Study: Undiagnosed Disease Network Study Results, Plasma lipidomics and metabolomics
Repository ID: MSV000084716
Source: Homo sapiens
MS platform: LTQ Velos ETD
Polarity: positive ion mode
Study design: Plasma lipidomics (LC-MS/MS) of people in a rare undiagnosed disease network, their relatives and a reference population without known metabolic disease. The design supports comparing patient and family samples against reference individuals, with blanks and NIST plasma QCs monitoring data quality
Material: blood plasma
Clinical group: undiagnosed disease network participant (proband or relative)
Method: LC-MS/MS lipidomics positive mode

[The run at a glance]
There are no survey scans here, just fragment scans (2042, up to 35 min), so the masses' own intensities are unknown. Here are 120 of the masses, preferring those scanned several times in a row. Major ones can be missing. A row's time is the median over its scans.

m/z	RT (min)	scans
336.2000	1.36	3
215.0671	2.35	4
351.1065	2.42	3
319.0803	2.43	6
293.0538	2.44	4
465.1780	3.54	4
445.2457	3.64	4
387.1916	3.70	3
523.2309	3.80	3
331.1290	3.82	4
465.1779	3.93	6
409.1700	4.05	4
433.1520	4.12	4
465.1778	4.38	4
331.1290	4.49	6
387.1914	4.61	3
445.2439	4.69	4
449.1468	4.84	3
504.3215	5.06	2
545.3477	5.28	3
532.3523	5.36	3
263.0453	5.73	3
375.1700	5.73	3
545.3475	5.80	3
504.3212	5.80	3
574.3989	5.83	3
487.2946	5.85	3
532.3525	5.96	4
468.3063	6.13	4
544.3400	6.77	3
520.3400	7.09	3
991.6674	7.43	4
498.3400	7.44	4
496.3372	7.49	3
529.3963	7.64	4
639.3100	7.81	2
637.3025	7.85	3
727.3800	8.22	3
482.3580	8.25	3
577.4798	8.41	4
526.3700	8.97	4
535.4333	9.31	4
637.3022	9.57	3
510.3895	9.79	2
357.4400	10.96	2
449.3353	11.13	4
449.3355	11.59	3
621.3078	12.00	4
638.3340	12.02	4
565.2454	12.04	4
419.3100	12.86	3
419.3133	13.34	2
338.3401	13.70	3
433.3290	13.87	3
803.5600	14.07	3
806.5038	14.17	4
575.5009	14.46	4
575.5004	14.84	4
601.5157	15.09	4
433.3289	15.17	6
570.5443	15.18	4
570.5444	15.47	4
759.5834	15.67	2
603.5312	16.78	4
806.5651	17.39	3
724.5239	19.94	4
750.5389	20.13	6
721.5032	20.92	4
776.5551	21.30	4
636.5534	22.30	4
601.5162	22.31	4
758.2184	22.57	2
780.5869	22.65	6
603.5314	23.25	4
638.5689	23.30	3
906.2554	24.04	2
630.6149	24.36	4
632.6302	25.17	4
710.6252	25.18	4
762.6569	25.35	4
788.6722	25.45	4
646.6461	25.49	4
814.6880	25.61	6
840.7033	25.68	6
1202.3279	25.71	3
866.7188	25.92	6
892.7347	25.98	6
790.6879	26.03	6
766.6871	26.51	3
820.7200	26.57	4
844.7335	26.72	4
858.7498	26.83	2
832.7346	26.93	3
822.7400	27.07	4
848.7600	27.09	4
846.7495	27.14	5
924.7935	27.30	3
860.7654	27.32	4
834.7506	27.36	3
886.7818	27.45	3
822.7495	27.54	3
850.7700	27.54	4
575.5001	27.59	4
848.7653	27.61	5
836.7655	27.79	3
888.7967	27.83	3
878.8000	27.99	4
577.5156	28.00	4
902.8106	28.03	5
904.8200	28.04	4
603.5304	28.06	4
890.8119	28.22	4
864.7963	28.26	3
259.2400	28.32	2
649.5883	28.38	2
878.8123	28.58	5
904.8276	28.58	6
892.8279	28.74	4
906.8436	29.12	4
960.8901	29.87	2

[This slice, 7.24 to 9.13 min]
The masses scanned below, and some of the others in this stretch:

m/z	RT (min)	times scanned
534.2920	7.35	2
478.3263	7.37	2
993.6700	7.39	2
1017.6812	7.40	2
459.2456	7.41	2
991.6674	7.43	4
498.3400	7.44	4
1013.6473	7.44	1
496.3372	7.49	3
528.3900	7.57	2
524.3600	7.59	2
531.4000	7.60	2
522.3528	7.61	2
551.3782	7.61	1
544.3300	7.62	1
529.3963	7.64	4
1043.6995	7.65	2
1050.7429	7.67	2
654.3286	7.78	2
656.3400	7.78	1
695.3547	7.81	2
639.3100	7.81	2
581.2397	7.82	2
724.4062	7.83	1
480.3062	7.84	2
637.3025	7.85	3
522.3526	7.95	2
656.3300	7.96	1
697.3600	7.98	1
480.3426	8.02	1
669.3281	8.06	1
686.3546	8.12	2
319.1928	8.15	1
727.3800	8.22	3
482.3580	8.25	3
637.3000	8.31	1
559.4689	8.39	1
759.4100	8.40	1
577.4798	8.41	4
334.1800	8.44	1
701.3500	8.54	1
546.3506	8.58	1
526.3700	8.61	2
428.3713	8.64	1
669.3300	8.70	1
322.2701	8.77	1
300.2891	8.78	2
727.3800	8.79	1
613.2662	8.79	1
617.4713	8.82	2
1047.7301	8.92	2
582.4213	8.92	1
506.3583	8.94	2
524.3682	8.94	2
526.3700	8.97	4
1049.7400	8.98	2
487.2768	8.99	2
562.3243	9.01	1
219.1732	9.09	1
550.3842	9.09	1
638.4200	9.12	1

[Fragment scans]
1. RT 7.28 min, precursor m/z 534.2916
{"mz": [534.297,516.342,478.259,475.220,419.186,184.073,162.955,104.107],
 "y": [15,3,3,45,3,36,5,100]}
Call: Tentatively the lipid LPC 16:0 (C24H50NO7P, [M+K]+).
Annotated peaks:
- 534.297 C24H50KNO7P+ (precursor)
- 475.220 C21H41KO7P+ (loss of C3H9N)
- 162.955 C2H5KO4P+
- 104.107 C5H14NO+

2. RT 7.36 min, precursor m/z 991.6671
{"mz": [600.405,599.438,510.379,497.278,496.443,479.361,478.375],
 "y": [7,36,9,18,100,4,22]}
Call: Appears at about the same time as scan 1, and the two masses fit one molecule, C24H50NO7P, as [M+K]+ there and [2M+H]+ here. That would make the ion C48H101N2O14P2+.

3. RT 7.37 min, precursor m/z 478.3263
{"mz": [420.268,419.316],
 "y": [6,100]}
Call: Ion formula probably C24H49NO6P+.

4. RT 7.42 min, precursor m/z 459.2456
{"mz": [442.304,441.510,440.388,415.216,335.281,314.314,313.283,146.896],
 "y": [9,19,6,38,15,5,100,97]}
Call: Ion formula probably C21H41NaO7P+. A better scan would help confirm this.

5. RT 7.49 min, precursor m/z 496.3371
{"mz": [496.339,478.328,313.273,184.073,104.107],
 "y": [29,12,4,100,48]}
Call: Fragments are those of a lysophosphatidylcholine. Mass fits LPC 16:0, C24H50NO7P, as [M+H]+.
Annotated peaks:
- 496.339 C24H51NO7P+ (precursor)
- 478.328 C24H49NO6P+ (loss of H2O)
- 184.073 C5H15NO4P+
- 104.107 C5H14NO+

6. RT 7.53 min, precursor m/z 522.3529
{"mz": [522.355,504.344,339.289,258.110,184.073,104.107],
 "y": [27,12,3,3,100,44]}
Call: Level 3: LPC 18:1 | C26H52NO7P | [M+H]+. The chain is known only by its carbons and double bonds.
Annotated peaks:
- 522.355 C26H53NO7P+ (precursor)
- 504.344 C26H51NO6P+ (loss of H2O)
- 184.073 C5H15NO4P+
- 104.107 C5H14NO+

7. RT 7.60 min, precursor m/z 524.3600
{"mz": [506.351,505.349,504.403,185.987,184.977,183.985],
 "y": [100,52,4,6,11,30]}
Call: Ion formula probably C26H53NO7P+. What was isolated is the M+2 isotope of that ion.

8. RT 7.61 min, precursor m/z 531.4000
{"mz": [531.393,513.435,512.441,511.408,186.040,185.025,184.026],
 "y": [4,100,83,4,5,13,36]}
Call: Ion formula probably C33H55O5+. A better scan would help confirm this. Some main peaks are unassigned, so the spectrum may be mixed.

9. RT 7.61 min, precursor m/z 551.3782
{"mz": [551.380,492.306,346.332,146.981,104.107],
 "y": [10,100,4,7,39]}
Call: Mass differences fit C3H9N to 492.306. Fragments with one fitting formula: 104.107 C5H14NO+. Possible markers: 104.107 (choline).

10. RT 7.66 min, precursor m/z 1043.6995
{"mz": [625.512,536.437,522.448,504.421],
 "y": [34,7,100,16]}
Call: Appears at about the same time as scan 6, and the two masses fit one molecule, C26H52NO7P, as [M+H]+ there and [2M+H]+ here. The ion is then C52H105N2O14P2+.

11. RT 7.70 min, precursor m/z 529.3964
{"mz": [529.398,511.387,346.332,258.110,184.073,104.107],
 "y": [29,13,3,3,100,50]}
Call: Mass differences fit H2O to 511.387. Candidate ion formulas, none certain: C32H53N2O4+ 0.83. The first would be C32H52N2O4 as [M+H]+. If C32H53N2O4+: fragment formulas: 511.387 C32H51N2O3+, 104.107 C5H14NO+.

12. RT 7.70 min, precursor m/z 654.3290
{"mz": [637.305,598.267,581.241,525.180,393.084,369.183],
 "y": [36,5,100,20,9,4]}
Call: Ion formula probably C33H54NO8P2+.
Annotated peaks:
- 637.305 C33H51O8P2+ (loss of NH3)
- 598.267 C29H46NO8P2+ (loss of C4H8)
- 581.241 C29H43O8P2+ (loss of C4H11N)
- 525.180 C25H35O8P2+
- 393.084 C15H23O8P2+
- 369.183 C19H30O5P+
Candidates for C33H50O8P2 [M+NH4]+, with the chance of each:
- CC(C)(C)c1ccc(OP2(=O)OCC3(CO2)COP(=O)(Oc2ccc(C(C)(C)C)cc2C(C)(C)C)OC3)c(C(C)(C)C)c1 33%
- other 67%

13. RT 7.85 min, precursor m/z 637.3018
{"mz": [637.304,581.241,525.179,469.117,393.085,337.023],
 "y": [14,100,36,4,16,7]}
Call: Ion formula probably C33H51O8P2+. This ion alone may not settle the call.
Annotated peaks:
- 637.304 C33H51O8P2+ (precursor)
- 581.241 C29H43O8P2+ (loss of C4H8)
- 525.179 C25H35O8P2+
- 469.117 C21H27O8P2+
- 393.085 C15H23O8P2+
- 337.023 C11H15O8P2+

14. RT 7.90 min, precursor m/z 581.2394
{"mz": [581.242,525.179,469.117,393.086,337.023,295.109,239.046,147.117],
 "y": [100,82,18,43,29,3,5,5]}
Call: Mass differences fit C4H8 to 525.179. Fragments with one fitting formula: 147.117 C11H15+. Candidate ion formulas, none certain: C29H43O8P2+ 0.22.

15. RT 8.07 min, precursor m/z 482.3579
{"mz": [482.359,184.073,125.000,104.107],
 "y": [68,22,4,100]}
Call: Probably LPC O-16:0, C24H52NO6P, as [M+H]+.
Annotated peaks:
- 482.359 C24H53NO6P+ (precursor)
- 184.073 C5H15NO4P+
- 125.000 C2H6O4P+
- 104.107 C5H14NO+

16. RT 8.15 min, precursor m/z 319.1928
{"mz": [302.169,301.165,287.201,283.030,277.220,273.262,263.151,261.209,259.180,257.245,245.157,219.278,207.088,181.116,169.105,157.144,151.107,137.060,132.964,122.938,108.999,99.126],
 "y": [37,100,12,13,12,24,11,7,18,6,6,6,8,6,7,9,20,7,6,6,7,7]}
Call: Fragments with one fitting formula: 157.144 C7H17N4+, 151.107 C5H15N2O3+.

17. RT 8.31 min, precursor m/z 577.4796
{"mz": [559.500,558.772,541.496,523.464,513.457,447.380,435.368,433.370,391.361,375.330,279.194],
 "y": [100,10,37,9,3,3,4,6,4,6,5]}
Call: Ion formula C36H65O5+; adduct and structure open. A better scan would help confirm this. Some main peaks are unassigned, so the spectrum may be mixed.

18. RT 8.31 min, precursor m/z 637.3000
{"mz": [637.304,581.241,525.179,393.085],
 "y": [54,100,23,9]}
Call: Candidate ion formulas, none certain: C27H50NaO15+ 0.60. The first would be C27H50O15 as [M+Na]+. If C27H50NaO15+: fragment formulas: 581.241 C23H42NaO15+, 525.179 C19H34NaO15+, 393.085 C11H21O15+.

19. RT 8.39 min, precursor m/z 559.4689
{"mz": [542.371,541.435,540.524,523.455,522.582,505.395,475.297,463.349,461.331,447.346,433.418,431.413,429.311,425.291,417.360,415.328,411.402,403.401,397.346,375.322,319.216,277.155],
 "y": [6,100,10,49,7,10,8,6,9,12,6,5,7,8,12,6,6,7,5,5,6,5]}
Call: Ion formula probably C36H63O4+. A better scan would help confirm this.

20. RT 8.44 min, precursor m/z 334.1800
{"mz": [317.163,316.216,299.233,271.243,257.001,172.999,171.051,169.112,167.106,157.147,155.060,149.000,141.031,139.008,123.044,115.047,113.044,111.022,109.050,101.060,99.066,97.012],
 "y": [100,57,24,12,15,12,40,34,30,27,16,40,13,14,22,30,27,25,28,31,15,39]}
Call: Fragments with one fitting formula: 123.044 C7H7O2+, 101.060 C5H9O2+, 99.066 C3H7N4+.

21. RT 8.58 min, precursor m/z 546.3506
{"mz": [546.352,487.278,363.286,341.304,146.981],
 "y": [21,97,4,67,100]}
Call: Probably LPC 18:0, C26H54NO7P, as [M+Na]+.
Annotated peaks:
- 546.352 C26H54NNaO7P+ (precursor)
- 487.278 C23H45NaO7P+ (loss of C3H9N)
- 341.304 C21H41O3+
- 146.981 C2H5NaO4P+

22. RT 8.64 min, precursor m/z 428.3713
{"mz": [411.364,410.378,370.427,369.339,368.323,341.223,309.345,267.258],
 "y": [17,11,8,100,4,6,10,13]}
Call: Ion formula probably C25H50NO4+.

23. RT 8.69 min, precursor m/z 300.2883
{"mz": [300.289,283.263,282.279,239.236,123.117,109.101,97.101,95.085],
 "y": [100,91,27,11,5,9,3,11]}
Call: [M+H]+ of C18H37NO2; probably Palmitoylethanolamide, CCCCCCCCCCCCCCCC(=O)NCCO or a near isomer. Likely class: Organonitrogen compounds.
Annotated peaks:
- 300.289 C18H38NO2+ (precursor)
- 283.263 C18H35O2+ (loss of NH3)
- 282.279 C18H36NO+ (loss of H2O)
- 239.236 C16H31O+ (loss of C2H7NO)
- 123.117 C9H15+
- 109.101 C8H13+
- 95.085 C7H11+

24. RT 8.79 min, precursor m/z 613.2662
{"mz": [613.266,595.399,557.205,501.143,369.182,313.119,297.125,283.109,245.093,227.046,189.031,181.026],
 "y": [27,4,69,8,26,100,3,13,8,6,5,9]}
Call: Mass differences fit C4H8 to 557.205. Candidate ion formulas, none certain: C30H47O9P2+ 0.12.

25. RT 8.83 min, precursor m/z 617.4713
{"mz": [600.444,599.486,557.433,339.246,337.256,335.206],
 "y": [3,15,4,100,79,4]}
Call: Ion formula probably C36H66NaO6+. A better scan would help confirm this.

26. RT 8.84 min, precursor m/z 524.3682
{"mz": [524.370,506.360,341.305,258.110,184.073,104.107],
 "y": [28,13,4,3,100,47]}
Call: [M+H]+ of LPC 18:0, C26H54NO7P (rule-based lipid annotation).
Annotated peaks:
- 524.370 C26H55NO7P+ (precursor)
- 506.360 C26H53NO6P+ (loss of H2O)
- 184.073 C5H15NO4P+
- 104.107 C5H14NO+

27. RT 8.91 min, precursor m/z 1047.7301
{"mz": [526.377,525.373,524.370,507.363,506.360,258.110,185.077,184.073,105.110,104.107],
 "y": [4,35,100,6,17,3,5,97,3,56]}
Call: Elutes with scan 26, and together they fit one molecule, C26H54NO7P, as [M+H]+ there and [2M+H]+ here. So this ion is probably C52H109N2O14P2+.
Annotated peaks:
- 184.073 C5H15NO4P+
- 104.107 C5H14NO+

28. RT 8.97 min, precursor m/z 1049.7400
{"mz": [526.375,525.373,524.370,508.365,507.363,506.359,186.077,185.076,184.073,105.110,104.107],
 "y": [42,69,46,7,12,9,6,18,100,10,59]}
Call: Ion formula probably C52H109N2O14P2+. What was isolated is the M+2 isotope of that ion.

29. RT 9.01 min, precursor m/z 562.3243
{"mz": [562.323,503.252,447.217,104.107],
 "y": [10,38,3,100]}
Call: Elutes with scan 26, and together they fit one molecule, C26H54NO7P, as [M+H]+ there and [M+K]+ here. Tentatively the lipid LPC 18:0 (C26H54NO7P, [M+K]+).
Annotated peaks:
- 562.323 C26H54KNO7P+ (precursor)
- 503.252 C23H45KO7P+ (loss of C3H9N)
- 104.107 C5H14NO+

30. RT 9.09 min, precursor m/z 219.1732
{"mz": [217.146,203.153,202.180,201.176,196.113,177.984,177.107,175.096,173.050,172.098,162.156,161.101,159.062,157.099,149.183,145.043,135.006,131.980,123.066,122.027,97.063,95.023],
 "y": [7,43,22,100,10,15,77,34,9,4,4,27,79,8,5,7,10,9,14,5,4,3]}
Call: Ion formula C15H23O+; adduct and structure open. A better scan would help confirm this. Some main peaks are unassigned, so the spectrum may be mixed.

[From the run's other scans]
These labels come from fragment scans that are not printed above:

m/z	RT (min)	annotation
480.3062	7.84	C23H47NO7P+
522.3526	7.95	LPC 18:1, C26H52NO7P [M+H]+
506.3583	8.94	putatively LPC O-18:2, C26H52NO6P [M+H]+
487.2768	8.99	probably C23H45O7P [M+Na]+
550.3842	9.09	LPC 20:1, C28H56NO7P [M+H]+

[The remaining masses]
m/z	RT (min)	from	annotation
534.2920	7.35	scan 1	tentatively LPC 16:0, C24H50NO7P [M+K]+
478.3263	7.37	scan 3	tentatively C24H49NO6P+
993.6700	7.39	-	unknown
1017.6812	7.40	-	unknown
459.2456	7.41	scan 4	tentatively C21H41NaO7P+
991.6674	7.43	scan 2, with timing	probably [2M+H]+ of the molecule that gives 496.3372 (LPC 16:0)
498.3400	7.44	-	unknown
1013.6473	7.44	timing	probably [2M+Na]+ of the molecule that gives 496.3372 (LPC 16:0)
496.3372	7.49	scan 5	LPC 16:0, C24H50NO7P [M+H]+
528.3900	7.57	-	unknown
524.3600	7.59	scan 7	perhaps an isotope peak of C26H53NO7P+
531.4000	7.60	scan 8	tentatively C33H55O5+ (the spectrum may be mixed)
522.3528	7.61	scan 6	LPC 18:1, C26H52NO7P [M+H]+
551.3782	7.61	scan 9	unknown
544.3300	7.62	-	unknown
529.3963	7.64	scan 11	unknown
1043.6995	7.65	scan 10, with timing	probably [2M+H]+ of the molecule that gives 522.3528 (LPC 18:1)
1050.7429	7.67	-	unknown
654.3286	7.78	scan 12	tentatively C33H54NO8P2+
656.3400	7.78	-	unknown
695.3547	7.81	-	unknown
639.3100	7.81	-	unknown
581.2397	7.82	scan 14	unknown
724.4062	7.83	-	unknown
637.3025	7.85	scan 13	tentatively C33H51O8P2+
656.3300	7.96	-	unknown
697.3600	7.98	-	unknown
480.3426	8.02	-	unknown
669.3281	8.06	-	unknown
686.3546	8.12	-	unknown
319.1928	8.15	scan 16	unknown
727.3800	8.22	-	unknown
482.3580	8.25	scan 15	likely LPC O-16:0, C24H52NO6P [M+H]+
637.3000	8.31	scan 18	unknown
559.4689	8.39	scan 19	tentatively C36H63O4+
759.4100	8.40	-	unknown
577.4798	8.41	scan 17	probably C36H65O5+ (the spectrum may be mixed)
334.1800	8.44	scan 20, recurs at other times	unknown (perhaps background, or a peak's tail)
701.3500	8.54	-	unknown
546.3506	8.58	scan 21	likely LPC 18:0, C26H54NO7P [M+Na]+
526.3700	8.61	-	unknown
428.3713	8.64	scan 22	tentatively C25H50NO4+
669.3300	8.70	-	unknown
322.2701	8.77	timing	probably [M+Na]+ of the molecule that gives 300.2891 (likely Palmitoylethanolamide or an isomer)
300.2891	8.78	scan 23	likely Palmitoylethanolamide or an isomer, C18H37NO2 [M+H]+
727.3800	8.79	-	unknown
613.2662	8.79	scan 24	unknown
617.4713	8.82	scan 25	tentatively C36H66NaO6+
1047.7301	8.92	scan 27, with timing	probably [2M+H]+ of the molecule that gives 524.3682 (LPC 18:0)
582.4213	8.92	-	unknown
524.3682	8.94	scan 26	LPC 18:0, C26H54NO7P [M+H]+
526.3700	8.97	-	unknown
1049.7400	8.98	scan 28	perhaps an isotope peak of C52H109N2O14P2+
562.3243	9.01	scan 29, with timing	probably [M+K]+ of the molecule that gives 524.3682 (LPC 18:0)
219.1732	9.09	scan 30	probably C15H23O+ (the spectrum may be mixed)
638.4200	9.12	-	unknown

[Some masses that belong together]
- At 7.49 min, 3 masses probably come from one molecule, LPC 16:0 (C24H50NO7P): 496.3372 [M+H]+, 991.6674 [2M+H]+ and 1013.6473 [2M+Na]+.
- At 7.61 min, 2 masses probably come from one molecule, LPC 18:1 (C26H52NO7P): 522.3528 [M+H]+ and 1043.6995 [2M+H]+.
- At 8.78 min, 2 masses probably come from one molecule, likely Palmitoylethanolamide or an isomer (C18H37NO2): 300.2891 [M+H]+ and 322.2701 [M+Na]+.
- At 8.94 min, 3 masses probably come from one molecule, LPC 18:0 (C26H54NO7P): 524.3682 [M+H]+, 562.3243 [M+K]+ and 1047.7301 [2M+H]+.